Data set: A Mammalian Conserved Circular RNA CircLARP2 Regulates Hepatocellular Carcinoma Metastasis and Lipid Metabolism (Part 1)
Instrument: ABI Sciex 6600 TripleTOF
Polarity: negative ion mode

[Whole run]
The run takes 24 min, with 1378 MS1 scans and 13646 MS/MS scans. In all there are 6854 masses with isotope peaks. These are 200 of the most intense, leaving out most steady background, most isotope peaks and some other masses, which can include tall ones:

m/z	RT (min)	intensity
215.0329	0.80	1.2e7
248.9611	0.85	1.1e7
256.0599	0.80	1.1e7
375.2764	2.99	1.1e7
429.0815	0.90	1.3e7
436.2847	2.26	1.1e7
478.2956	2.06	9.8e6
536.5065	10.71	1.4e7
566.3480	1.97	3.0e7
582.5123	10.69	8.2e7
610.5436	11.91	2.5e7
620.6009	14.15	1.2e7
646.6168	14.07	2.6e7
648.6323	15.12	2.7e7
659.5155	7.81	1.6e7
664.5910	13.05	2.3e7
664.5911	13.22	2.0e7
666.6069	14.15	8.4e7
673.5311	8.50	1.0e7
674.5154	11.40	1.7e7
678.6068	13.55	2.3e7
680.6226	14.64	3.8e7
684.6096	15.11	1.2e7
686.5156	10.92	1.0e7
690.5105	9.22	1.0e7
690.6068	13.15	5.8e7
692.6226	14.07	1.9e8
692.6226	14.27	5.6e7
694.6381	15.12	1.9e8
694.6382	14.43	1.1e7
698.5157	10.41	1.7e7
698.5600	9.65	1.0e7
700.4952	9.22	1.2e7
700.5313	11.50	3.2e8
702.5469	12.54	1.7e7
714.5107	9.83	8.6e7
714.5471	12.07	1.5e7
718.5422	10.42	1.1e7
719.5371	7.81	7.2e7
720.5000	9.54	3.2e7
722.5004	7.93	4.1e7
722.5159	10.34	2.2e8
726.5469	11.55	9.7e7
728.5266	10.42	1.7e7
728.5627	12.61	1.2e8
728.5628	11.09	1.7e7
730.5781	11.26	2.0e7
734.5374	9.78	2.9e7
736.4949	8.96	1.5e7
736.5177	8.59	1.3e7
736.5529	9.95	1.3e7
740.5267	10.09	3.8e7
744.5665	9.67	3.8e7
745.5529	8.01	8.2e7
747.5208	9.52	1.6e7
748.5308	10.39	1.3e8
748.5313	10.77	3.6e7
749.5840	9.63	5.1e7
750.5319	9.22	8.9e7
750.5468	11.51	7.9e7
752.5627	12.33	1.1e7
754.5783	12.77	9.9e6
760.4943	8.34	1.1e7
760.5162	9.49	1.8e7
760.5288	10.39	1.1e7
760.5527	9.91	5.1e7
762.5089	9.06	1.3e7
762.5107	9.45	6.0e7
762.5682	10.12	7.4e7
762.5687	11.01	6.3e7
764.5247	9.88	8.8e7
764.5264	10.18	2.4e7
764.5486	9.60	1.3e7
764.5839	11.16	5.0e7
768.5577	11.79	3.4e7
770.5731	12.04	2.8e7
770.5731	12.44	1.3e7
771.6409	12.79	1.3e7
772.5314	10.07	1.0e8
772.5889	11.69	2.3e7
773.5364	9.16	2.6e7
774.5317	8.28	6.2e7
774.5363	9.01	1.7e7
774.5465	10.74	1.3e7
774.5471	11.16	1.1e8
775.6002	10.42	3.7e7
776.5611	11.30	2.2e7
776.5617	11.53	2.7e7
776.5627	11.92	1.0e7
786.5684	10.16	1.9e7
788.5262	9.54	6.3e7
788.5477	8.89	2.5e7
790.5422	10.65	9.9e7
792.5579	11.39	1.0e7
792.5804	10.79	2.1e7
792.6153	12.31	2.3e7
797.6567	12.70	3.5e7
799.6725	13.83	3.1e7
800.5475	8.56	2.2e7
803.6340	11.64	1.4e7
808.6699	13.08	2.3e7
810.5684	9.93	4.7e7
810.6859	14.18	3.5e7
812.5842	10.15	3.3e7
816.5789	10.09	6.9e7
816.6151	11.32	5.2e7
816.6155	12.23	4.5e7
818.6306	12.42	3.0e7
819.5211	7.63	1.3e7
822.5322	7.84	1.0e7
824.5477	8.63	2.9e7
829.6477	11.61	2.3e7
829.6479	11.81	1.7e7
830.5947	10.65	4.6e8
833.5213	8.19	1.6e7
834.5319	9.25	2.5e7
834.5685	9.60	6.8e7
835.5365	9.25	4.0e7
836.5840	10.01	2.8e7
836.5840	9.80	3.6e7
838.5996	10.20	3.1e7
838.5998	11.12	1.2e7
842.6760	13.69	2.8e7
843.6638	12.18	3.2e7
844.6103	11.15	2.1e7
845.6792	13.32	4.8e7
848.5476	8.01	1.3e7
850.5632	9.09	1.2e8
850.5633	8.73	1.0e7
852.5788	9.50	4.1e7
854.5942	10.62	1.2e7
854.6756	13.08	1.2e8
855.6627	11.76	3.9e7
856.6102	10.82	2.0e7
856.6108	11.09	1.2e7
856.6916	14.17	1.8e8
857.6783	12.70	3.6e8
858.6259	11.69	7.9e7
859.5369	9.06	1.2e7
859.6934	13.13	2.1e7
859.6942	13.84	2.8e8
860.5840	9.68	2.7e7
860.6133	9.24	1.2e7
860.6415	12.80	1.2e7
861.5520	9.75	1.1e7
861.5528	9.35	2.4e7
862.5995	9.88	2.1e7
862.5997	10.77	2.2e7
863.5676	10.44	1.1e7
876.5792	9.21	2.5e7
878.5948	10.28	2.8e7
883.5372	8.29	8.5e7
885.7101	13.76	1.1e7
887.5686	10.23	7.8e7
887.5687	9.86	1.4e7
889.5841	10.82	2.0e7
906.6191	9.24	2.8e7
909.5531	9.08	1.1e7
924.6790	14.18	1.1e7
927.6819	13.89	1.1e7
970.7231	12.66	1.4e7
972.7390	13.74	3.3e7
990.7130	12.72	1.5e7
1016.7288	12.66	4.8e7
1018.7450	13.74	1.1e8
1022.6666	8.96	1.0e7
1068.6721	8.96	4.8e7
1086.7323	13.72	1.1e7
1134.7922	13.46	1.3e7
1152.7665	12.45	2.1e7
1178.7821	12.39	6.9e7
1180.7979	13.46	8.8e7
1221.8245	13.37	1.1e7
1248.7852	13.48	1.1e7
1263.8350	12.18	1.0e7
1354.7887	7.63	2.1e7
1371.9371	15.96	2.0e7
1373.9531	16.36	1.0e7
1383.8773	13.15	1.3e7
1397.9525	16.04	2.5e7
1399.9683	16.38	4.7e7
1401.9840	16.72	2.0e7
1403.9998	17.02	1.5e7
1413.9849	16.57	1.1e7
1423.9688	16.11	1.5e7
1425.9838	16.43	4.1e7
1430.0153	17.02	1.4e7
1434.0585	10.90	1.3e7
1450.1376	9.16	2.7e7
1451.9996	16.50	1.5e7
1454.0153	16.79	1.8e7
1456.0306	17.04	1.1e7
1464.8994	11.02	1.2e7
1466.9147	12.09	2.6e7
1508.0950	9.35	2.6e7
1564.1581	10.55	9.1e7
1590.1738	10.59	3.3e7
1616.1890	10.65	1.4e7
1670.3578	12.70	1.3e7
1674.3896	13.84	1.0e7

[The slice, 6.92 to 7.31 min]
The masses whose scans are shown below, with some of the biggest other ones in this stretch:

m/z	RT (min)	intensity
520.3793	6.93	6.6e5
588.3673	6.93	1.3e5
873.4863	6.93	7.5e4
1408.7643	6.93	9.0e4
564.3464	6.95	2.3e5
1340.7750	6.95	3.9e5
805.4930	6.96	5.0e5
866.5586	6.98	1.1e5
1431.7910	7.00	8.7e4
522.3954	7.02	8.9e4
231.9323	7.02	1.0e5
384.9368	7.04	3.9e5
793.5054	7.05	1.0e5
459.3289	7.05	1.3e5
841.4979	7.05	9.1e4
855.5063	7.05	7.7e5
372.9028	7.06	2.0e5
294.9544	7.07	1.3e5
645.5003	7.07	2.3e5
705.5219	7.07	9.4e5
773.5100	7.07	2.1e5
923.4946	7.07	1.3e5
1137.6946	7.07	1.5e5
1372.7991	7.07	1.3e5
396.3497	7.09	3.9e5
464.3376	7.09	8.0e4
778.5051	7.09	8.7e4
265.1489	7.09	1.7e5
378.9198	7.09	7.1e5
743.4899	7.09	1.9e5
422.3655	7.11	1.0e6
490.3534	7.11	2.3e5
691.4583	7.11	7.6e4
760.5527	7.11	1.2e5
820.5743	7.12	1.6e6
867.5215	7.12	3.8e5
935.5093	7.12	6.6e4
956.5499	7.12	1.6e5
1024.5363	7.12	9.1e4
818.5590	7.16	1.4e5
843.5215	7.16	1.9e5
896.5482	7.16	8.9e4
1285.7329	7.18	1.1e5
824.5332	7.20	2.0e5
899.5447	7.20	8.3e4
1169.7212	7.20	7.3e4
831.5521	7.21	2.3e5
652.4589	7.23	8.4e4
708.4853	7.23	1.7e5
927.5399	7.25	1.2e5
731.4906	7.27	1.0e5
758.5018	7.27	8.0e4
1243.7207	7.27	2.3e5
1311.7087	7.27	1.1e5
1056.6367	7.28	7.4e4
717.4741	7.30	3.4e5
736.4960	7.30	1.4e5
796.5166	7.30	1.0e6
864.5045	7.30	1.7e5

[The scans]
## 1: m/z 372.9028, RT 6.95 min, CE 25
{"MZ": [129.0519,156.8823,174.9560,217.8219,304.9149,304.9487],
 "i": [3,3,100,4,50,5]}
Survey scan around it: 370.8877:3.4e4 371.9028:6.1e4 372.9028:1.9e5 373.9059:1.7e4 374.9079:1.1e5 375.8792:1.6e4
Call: Reads as inorganic or metal-containing ion. This scan alone may not settle the call.

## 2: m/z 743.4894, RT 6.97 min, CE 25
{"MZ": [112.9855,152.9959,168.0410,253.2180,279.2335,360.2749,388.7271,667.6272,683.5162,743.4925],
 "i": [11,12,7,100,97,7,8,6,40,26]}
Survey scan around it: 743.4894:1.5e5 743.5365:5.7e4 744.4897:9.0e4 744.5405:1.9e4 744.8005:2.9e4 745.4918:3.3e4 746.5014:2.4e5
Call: phosphatidylglycerol (or its isomer BMP); PG 16:1_18:2; C40H73O10P; [M-H]-.
Annotated peaks: 743.4925 C40H72O10P- (precursor); 279.2335 C18H31O2-; 253.2180 C16H29O2-; 152.9959 C3H6O5P-

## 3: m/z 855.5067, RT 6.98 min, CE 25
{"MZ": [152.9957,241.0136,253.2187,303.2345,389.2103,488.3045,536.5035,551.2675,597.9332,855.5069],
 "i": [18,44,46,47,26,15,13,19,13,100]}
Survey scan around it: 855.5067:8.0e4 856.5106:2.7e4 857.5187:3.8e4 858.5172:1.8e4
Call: Fragments are those of a phosphatidylinositol. Mass fits PI 16:1_20:4, C45H77O13P, as [M-H]-.
Annotated peaks: 855.5069 C45H76O13P- (precursor); 389.2103 C19H34O6P-; 303.2345 C20H31O2-; 253.2187 C16H29O2-; 241.0136 C6H10O8P-; 152.9957 C3H6O5P-

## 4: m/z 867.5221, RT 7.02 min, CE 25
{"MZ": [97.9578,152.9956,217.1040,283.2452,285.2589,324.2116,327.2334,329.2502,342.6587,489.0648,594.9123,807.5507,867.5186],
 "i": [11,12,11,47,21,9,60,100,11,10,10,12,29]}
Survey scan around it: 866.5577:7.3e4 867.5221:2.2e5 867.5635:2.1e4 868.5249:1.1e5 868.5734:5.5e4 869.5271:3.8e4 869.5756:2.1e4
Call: phosphatidylglycerol (or its isomer BMP); PG 22:5_22:6; C50H77O10P; [M-H]-.
Annotated peaks: 867.5186 C50H76O10P- (precursor); 329.2502 C22H33O2-; 327.2334 C22H31O2-; 285.2589 C21H33-; 152.9956 C3H6O5P-

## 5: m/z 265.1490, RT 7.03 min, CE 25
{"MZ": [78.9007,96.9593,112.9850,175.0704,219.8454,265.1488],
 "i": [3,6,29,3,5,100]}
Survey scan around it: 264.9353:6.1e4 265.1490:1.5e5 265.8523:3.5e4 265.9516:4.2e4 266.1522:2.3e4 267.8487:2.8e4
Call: Best ion formula, uncertain: C12H25O4S-.

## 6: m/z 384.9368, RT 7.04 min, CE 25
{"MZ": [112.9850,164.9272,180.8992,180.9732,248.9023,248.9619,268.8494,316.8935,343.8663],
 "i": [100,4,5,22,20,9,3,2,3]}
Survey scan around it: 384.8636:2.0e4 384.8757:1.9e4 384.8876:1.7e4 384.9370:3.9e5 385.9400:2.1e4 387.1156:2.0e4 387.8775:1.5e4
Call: Reads as inorganic or metal-containing ion.

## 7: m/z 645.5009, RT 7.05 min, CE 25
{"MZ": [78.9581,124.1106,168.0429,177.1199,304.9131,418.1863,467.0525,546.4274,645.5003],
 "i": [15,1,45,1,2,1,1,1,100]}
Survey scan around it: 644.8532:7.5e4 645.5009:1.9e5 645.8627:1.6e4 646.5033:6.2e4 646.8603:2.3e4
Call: Tentatively the lipid SM 30:1;O2 (C35H71N2O6P, [M-H]-).
Annotated peaks: 645.5003 C35H70N2O6P- (precursor); 168.0429 C4H11NO4P-

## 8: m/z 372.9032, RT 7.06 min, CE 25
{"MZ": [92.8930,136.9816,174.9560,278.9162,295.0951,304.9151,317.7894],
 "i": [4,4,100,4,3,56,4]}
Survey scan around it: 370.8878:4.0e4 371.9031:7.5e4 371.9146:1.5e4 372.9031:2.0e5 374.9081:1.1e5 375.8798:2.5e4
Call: Reads as inorganic or metal-containing ion.

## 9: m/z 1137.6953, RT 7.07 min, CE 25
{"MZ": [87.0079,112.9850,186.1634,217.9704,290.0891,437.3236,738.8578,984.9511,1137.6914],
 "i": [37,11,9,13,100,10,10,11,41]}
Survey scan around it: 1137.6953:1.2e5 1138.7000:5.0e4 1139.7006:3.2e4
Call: Ion C56H101N2O21-, likely [M-H]- of C56H102N2O21; structure open. This scan alone may not settle the call.
Possible structures for C56H102N2O21 [M-H]- (probability): GM3 d18:1/15:0, CCCCCCCCCCCCCC=CC(O)C(COC1OC(CO)C(OC2OC(CO)C(O)C(OC3(C(=O)O)CC(O)C(NC(C)=O)C(C(O)C(O)CO)O3)C2O)C(O)C1O)NC(=O)CCCCCCCCCCCCCC: 28%; GM3 d20:1/13:0, CCCCCCCCCCCCCCCC=CC(O)C(COC1OC(CO)C(OC2OC(CO)C(O)C(OC3(C(=O)O)CC(O)C(NC(C)=O)C(C(O)C(O)CO)O3)C2O)C(O)C1O)NC(=O)CCCCCCCCCCCC: 18%; none of these: 54%
Annotated peaks: 1137.6914 C56H101N2O21- (precursor); 290.0891 C11H16NO8-

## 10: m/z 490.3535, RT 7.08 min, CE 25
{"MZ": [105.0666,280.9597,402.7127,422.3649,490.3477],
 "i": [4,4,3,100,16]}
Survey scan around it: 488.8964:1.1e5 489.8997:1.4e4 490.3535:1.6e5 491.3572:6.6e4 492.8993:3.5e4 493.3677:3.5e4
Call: Best ion formula, uncertain: C27H49NNaO5-. This ion alone may not settle the call.
Annotated peaks: 490.3477 C27H49NNaO5- (precursor); 422.3649 C26H48NO3- (CHNaO2 lost)

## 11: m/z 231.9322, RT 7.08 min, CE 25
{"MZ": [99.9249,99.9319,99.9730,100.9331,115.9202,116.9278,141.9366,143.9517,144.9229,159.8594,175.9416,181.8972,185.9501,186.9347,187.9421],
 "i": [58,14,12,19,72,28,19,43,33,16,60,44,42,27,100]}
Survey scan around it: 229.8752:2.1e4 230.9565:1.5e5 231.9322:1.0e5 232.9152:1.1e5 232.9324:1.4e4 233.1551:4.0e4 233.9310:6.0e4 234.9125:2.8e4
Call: Reads as inorganic or metal-containing ion.

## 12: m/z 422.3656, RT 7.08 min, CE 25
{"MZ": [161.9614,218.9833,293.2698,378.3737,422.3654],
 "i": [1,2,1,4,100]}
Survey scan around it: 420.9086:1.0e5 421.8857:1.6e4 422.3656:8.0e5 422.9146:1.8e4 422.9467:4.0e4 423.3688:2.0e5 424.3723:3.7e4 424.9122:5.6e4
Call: Best ion formula, uncertain: C26H48NO3-.

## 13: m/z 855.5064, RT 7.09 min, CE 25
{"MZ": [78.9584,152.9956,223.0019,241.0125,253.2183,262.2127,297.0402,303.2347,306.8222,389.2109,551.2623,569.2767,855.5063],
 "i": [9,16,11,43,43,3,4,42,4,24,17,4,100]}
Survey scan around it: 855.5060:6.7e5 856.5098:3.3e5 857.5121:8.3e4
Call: The fragments point to phosphatidylinositol: PI 16:1_20:4, C45H77O13P, [M-H]-.
Annotated peaks: 855.5063 C45H76O13P- (precursor); 389.2109 C19H34O6P-; 303.2347 C20H31O2-; 253.2183 C16H29O2-; 241.0125 C6H10O8P-; 223.0019 C6H8O7P-; 152.9956 C3H6O5P-; 78.9584 O3P-

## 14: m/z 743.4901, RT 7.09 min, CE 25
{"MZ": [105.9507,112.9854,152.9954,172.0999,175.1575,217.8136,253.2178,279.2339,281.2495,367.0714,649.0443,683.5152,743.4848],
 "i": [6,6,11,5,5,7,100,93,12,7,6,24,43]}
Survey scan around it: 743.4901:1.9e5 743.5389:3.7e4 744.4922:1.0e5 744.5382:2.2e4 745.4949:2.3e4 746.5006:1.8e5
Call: [M-H]- of PG 16:1_18:2, C40H73O10P (rule-based lipid annotation).
Annotated peaks: 743.4848 C40H72O10P- (precursor); 281.2495 C18H33O2-; 279.2339 C18H31O2-; 253.2178 C16H29O2-; 152.9954 C3H6O5P-

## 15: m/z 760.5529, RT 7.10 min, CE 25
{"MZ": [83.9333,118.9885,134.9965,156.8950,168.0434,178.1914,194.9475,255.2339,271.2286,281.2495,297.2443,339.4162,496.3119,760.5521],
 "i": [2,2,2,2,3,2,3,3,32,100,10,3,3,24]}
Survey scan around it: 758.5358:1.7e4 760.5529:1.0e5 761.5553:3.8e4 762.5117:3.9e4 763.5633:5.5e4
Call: Tentatively the lipid PE 36:1;O (C41H80NO9P, [M-H]-).
Annotated peaks: 760.5521 C41H79NO9P- (precursor); 297.2443 C18H33O3-; 281.2495 C18H33O2-; 271.2286 C16H31O3-

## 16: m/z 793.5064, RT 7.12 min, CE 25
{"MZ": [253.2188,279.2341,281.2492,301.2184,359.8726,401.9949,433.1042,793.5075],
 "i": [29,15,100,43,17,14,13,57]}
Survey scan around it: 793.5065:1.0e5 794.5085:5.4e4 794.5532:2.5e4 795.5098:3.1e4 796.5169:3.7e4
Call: Ion formula C44H74O10P-; adduct and structure open. Likely class: Glycerophospholipids.
Annotated peaks: 793.5075 C44H74O10P- (precursor); 301.2184 C20H29O2-; 281.2492 C18H33O2-; 279.2341 C18H31O2-; 253.2188 C16H29O2-

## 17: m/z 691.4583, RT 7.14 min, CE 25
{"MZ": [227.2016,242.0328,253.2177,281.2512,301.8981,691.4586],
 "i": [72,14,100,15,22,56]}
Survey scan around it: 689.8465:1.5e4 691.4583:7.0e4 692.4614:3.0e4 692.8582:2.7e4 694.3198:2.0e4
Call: Ion C36H68O10P-, likely [M-H]- of C36H69O10P; structure open. Likely class: Glycerophospholipids.
Annotated peaks: 691.4586 C36H68O10P- (precursor); 253.2177 C16H29O2-; 227.2016 C14H27O2-

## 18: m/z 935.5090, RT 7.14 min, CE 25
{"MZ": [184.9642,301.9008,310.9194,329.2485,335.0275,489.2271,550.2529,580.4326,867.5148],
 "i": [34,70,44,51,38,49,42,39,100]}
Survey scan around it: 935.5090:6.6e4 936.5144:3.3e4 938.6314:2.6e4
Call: Comes out with scan 4, and the two masses fit one molecule, C50H77O10P, as [M-H]- there and [M-H+HCOONa]- here. From this scan alone: Ion C46H81O15P2-, likely [M+HCOO]- of C45H80O13P2; structure open.

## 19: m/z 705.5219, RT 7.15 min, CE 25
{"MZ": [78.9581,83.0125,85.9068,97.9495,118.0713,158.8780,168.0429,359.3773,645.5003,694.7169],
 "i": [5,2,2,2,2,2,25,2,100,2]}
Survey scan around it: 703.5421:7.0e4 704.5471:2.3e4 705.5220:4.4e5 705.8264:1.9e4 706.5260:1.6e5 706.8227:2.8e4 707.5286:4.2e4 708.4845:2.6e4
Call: sphingomyelin; SM 31:1;O2; C36H73N2O6P; [M+HCOO]-.
Annotated peaks: 645.5003 C35H70N2O6P- (C2H4O2 lost); 168.0429 C4H11NO4P-

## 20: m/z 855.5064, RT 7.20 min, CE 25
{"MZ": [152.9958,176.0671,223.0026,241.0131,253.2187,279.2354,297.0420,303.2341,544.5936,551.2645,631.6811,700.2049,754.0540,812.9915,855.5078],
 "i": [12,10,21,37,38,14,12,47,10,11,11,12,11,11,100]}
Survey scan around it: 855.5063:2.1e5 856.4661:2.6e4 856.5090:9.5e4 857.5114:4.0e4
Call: Lipid: PI 16:1_20:4 (C45H77O13P, [M-H]-).
Annotated peaks: 855.5078 C45H76O13P- (precursor); 551.2645 C25H44O11P-; 303.2341 C20H31O2-; 297.0420 C16H9O6-; 253.2187 C16H29O2-; 241.0131 C6H10O8P-; 223.0026 C6H8O7P-; 152.9958 C3H6O5P-

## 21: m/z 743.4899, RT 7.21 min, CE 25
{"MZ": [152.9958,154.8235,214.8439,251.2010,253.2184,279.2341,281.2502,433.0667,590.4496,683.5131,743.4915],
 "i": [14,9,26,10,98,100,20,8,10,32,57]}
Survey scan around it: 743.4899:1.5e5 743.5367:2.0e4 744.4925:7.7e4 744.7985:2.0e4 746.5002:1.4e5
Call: PG 16:1_18:2, C40H73O10P, [M-H]-; phosphatidylglycerol (or its isomer BMP) by its class-specific fragments.
Annotated peaks: 743.4915 C40H72O10P- (precursor); 590.4496 C36H63O4P-•; 281.2502 C18H33O2-; 279.2341 C18H31O2-; 253.2184 C16H29O2-; 152.9958 C3H6O5P-

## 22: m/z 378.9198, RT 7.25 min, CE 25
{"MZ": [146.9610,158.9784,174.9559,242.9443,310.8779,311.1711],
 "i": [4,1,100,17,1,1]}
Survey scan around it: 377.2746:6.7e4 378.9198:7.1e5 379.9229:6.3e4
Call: Reads as inorganic or metal-containing ion.

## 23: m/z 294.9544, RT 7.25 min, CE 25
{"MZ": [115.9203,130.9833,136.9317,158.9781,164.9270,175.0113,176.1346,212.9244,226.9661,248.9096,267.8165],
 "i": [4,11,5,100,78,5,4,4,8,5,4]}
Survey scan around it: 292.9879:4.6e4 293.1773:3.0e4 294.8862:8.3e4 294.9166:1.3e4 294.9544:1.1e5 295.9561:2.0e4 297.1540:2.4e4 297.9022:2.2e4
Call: Reads as inorganic or metal-containing ion.

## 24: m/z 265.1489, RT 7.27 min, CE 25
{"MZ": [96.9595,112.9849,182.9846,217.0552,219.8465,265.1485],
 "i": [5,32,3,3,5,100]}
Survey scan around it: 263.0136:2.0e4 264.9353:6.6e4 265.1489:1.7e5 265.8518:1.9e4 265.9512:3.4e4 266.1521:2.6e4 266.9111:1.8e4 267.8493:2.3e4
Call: Best ion formula, uncertain: C12H25O4S-.

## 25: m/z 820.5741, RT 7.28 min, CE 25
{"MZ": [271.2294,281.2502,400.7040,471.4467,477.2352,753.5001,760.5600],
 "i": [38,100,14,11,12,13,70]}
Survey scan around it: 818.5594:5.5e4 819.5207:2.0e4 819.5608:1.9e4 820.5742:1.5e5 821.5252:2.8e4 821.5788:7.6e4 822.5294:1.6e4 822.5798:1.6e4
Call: Tentatively the lipid PC 34:1;O (C42H82NO9P, [M+HCOO]-).
Annotated peaks: 471.4467 C32H57NO-•; 281.2502 C18H33O2-; 271.2294 C16H31O3-

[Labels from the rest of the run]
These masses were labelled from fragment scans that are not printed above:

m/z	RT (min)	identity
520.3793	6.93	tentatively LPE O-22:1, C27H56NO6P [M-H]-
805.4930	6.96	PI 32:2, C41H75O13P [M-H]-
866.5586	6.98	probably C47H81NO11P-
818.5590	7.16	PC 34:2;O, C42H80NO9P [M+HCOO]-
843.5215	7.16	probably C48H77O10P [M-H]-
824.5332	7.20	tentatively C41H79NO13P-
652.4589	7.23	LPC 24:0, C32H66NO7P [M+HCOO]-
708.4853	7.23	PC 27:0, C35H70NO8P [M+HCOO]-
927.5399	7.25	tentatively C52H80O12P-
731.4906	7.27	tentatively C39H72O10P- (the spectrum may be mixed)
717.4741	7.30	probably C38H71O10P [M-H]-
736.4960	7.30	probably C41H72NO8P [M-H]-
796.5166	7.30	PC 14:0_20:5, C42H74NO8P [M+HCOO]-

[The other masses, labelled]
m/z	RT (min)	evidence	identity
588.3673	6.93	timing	probably [M-H+HCOONa]- of the molecule that gives 520.3793 (tentatively LPE O-22:1)
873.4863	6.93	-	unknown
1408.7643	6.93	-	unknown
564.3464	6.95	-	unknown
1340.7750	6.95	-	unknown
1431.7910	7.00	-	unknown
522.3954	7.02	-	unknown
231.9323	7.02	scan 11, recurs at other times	probably an inorganic or metal-containing ion (perhaps background, or a peak's tail)
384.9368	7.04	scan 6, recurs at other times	probably an inorganic or metal-containing ion (perhaps background, or a peak's tail)
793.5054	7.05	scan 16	C44H74O10P-
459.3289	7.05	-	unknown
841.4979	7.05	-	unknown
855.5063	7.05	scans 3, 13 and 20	PI 16:1_20:4, C45H77O13P [M-H]-
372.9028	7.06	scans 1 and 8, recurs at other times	probably an inorganic or metal-containing ion (perhaps background, or a peak's tail)
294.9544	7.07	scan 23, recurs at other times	probably an inorganic or metal-containing ion (perhaps background, or a peak's tail)
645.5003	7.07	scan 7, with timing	tentatively SM 30:1;O2, C35H71N2O6P [M-H]-, though it may just be an in-source fragment of the molecule that gives 705.5219 (SM 31:1;O2)
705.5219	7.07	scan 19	SM 31:1;O2, C36H73N2O6P [M+HCOO]-
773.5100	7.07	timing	probably [M+HCOO+HCOONa]- of the molecule that gives 705.5219 (SM 31:1;O2)
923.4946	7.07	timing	probably [M-H+HCOONa]- of the molecule that gives 855.5063 (PI 16:1_20:4)
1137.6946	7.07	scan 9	probably C56H102N2O21 [M-H]-
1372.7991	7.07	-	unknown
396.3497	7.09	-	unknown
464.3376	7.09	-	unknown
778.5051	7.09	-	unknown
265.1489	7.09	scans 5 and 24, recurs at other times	tentatively C12H25O4S- (perhaps background, or a peak's tail)
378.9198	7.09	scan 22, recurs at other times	probably an inorganic or metal-containing ion (perhaps background, or a peak's tail)
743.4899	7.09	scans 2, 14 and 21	PG 16:1_18:2 or its isomer BMP, C40H73O10P [M-H]-
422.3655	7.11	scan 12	tentatively C26H48NO3-
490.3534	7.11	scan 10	tentatively C27H49NNaO5-
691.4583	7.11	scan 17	probably C36H69O10P [M-H]-
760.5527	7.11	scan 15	tentatively PE 36:1;O, C41H80NO9P [M-H]-
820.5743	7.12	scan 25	tentatively PC 34:1;O, C42H82NO9P [M+HCOO]-
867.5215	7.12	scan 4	PG 22:5_22:6 or its isomer BMP, C50H77O10P [M-H]-
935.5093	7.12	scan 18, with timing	probably C45H80O13P2 [M+HCOO]-, though it may just be [M-H+HCOONa]- of the molecule that gives 867.5215 (PG 22:5_22:6 or its isomer BMP)
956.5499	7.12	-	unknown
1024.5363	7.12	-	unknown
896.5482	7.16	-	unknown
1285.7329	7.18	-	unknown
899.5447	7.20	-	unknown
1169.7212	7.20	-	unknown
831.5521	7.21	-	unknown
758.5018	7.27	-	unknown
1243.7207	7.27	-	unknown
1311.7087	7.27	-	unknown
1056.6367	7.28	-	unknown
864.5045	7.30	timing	probably [M+HCOO+HCOONa]- of the molecule that gives 796.5166 (PC 14:0_20:5)

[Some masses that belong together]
- At 6.93 min, 2 masses probably come from one molecule, tentatively LPE O-22:1 (C27H56NO6P): 520.3793 [M-H]- and 588.3673 [M-H+HCOONa]-.
- At 7.05 min, 2 masses probably come from one molecule, PI 16:1_20:4 (C45H77O13P): 855.5063 [M-H]- and 923.4946 [M-H+HCOONa]-.
- At 7.07 min, 2 masses probably come from one molecule, SM 31:1;O2 (C36H73N2O6P): 705.5219 [M+HCOO]- and 773.5100 [M+HCOO+HCOONa]-.
- At 7.30 min, 2 masses probably come from one molecule, PC 14:0_20:5 (C42H74NO8P): 796.5166 [M+HCOO]- and 864.5045 [M+HCOO+HCOONa]-.